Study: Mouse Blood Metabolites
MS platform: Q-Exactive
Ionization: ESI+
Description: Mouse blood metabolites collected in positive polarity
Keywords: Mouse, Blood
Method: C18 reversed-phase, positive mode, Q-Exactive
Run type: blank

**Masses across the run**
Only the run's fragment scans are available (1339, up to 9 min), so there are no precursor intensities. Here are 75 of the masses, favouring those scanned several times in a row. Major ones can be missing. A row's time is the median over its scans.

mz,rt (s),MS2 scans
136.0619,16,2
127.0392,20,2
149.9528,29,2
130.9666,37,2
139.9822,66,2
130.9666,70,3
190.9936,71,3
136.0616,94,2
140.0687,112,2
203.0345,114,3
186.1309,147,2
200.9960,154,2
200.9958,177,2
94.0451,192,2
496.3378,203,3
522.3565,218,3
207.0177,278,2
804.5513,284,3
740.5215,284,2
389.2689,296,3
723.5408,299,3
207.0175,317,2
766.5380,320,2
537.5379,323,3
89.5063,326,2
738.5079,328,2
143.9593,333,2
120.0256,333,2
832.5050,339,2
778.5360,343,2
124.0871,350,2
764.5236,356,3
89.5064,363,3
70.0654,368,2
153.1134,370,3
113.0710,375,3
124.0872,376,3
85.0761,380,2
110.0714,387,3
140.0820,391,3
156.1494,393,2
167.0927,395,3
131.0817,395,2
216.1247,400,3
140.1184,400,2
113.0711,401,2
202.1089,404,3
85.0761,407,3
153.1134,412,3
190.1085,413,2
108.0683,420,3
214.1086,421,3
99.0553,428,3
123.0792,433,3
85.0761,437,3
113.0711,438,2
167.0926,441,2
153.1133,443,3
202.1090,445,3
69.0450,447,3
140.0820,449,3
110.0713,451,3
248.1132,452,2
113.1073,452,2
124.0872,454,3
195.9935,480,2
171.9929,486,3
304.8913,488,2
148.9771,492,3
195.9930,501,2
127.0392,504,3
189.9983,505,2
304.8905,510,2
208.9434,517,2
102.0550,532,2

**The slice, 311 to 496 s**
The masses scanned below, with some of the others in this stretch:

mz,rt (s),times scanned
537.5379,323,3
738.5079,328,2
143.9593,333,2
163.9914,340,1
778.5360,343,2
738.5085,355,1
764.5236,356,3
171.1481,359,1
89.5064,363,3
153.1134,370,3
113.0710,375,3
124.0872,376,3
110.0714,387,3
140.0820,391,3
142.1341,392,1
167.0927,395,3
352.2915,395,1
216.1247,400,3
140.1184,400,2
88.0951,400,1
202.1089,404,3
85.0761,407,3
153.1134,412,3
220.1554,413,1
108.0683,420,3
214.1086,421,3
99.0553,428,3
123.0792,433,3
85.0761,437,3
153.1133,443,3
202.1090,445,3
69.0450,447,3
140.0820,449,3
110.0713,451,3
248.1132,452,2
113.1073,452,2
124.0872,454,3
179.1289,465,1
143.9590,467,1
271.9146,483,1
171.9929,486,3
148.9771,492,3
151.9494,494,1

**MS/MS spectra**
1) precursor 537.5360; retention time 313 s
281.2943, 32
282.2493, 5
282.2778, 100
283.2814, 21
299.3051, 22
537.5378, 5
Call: [M+H]+ of C34H68N2O2; a weak lead is N-[2-(hexadecanoylamino)ethyl]hexadecanamide, CCCCCCCCCCCCCCCC(=O)NCCNC(=O)CCCCCCCCCCCCCCC or something close to it. Class: Fatty Acyls.
Fragment ions: 537.5378 precursor; 299.3051 C18H39N2O+; 282.2778 C18H36NO+; 281.2943 C18H37N2+

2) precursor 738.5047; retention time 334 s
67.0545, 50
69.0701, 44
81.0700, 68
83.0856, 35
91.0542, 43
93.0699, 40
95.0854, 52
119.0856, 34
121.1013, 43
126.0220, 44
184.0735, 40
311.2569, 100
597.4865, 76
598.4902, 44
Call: The ion is C41H73NO8P+.
Fragment ions: 311.2569 C19H35O3+; 184.0735 C5H15NO4P+; 121.1013 C9H13+; 119.0856 C9H11+; 95.0854 C7H11+; 93.0699 C7H9+; 91.0542 C7H7+; 83.0856 C6H11+; 81.0700 C6H9+; 69.0701 C5H9+; 67.0545 C5H7+

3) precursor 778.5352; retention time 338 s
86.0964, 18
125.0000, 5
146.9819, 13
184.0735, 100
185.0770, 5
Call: Ion C44H77NO8P+, likely [M+H]+ of C44H76NO8P; structure open. Class: Glycerophospholipids.
Fragment ions: 184.0735 C5H15NO4P+; 125.0000 C2H6O4P+; 86.0964 C5H12N+

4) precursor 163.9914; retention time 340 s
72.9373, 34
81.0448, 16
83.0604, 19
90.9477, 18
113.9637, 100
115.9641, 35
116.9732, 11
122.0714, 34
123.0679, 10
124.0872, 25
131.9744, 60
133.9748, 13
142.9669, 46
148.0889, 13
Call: Reads as iron adduct ion (FeC5H6N3+).

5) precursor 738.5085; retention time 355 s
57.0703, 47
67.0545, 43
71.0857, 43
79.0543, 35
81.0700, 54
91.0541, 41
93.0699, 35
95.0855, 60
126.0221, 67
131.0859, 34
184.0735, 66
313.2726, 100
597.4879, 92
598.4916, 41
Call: The ion is C41H73NO8P+.
Fragment ions: 597.4879 C39H65O4+; 313.2726 C19H37O3+; 184.0735 C5H15NO4P+; 131.0859 C10H11+; 95.0855 C7H11+; 93.0699 C7H9+; 91.0541 C7H7+; 81.0700 C6H9+; 79.0543 C6H7+; 71.0857 C5H11+; 67.0545 C5H7+; 57.0703 C4H9+

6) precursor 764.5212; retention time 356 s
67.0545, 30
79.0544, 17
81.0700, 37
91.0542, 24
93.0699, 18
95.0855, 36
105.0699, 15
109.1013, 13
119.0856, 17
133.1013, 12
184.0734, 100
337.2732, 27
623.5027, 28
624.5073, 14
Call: Tentative composition C43H75NO8P+.
Fragment ions: 623.5027 C41H67O4+; 337.2732 C21H37O3+; 184.0734 C5H15NO4P+; 133.1013 C10H13+; 119.0856 C9H11+; 109.1013 C8H13+; 105.0699 C8H9+; 95.0855 C7H11+; 93.0699 C7H9+; 91.0542 C7H7+; 81.0700 C6H9+; 79.0544 C6H7+; 67.0545 C5H7+

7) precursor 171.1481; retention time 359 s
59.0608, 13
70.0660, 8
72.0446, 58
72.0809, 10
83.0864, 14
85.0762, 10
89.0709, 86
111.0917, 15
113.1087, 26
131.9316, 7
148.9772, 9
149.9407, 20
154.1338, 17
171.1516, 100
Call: Fragments with one fitting formula: 111.0917 C6H11N2+, 89.0709 C3H9N2O+, 85.0762 C4H9N2+, 83.0864 C6H11+, 72.0809 C4H10N+, 72.0446 C3H6NO+, 70.0660 C4H8N+, 59.0608 C2H7N2+.

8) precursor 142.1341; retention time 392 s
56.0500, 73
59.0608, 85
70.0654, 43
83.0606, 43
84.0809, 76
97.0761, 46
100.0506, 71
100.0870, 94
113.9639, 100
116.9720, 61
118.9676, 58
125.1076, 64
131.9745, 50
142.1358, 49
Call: The ion is C7H16N3+.
Fragment ions: 125.1076 C7H13N2+ (loss of NH3); 100.0870 C4H10N3+ (loss of C3H6); 97.0761 C5H9N2+ (loss of C2H7N); 84.0809 C5H10N+ (loss of C2H6N2); 83.0606 C4H7N2+ (loss of C3H9N); 70.0654 C4H8N+ (loss of C3H8N2); 59.0608 C2H7N2+ (loss of C5H9N); 56.0500 C3H6N+ (loss of C4H10N2)

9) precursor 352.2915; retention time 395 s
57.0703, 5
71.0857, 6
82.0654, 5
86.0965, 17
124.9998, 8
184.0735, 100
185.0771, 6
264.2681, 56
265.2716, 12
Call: Fragments with one fitting formula: 86.0965 C5H12N+, 82.0654 C5H8N+, 71.0857 C5H11+, 57.0703 C4H9+.

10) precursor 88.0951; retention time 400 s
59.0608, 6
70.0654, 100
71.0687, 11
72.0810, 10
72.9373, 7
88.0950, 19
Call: Not annotated.

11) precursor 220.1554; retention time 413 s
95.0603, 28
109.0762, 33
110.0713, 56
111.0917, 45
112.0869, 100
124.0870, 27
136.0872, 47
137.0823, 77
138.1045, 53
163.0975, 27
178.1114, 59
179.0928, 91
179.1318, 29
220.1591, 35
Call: Tentative composition C11H18N5+.
Fragment ions: 163.0975 C8H11N4+ (loss of C3H7N); 137.0823 C6H9N4+ (loss of C5H9N); 136.0872 C7H10N3+ (loss of C4H8N2); 124.0870 C6H10N3+ (loss of C5H8N2); 112.0869 C5H10N3+; 111.0917 C6H11N2+; 110.0713 C5H8N3+; 109.0762 C6H9N2+; 95.0603 C5H7N2+

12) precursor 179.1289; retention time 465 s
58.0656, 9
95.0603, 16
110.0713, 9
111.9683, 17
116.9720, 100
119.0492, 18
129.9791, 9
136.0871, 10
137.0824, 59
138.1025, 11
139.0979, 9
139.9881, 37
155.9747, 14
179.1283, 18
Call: Tentative composition C9H15N4+. Some main peaks are unassigned, so the spectrum may be mixed.

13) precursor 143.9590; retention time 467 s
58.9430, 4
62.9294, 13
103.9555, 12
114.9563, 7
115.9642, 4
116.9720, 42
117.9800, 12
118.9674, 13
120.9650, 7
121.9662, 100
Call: Likely inorganic or metal-containing ion.

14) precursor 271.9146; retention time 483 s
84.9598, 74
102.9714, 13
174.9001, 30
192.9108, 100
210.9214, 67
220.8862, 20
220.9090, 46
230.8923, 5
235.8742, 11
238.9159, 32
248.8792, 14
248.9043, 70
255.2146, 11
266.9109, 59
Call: Likely inorganic or metal-containing ion.

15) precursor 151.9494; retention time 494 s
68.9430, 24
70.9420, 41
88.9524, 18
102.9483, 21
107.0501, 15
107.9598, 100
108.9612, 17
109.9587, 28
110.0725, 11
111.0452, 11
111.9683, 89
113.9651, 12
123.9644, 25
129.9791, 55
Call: Likely inorganic or metal-containing ion.

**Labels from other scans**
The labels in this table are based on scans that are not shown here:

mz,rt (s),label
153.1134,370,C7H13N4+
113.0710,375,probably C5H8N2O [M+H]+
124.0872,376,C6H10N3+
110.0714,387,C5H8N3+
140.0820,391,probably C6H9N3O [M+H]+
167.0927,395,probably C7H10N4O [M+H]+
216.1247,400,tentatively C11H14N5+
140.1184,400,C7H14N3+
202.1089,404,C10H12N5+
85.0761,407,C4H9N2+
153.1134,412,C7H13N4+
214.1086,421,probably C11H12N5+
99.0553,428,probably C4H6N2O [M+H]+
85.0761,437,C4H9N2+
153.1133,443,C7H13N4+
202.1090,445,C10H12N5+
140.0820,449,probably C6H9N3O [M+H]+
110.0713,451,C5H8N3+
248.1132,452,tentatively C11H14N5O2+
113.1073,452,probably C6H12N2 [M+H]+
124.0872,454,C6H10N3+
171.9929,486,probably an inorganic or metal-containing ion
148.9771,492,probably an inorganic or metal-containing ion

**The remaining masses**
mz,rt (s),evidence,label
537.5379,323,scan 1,"tentatively N-[2-(hexadecanoylamino)ethyl]hexadecanamide or an isomer, C34H68N2O2 [M+H]+, usually a lab contaminant"
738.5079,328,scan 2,C41H73NO8P+
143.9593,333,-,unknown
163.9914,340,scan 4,probably an iron adduct ion
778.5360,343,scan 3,probably C44H76NO8P [M+H]+
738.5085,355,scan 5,C41H73NO8P+
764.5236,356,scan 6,tentatively C43H75NO8P+
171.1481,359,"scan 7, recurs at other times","unknown (perhaps background, or a peak's tail)"
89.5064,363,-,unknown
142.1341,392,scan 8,C7H16N3+
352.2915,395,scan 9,unknown
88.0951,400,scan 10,unknown
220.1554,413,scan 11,tentatively C11H18N5+
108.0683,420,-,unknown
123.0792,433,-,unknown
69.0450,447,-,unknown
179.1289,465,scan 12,tentatively C9H15N4+ (the spectrum may be mixed)
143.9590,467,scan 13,probably an inorganic or metal-containing ion
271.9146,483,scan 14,probably an inorganic or metal-containing ion
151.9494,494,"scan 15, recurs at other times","probably an inorganic or metal-containing ion (perhaps background, or a peak's tail)"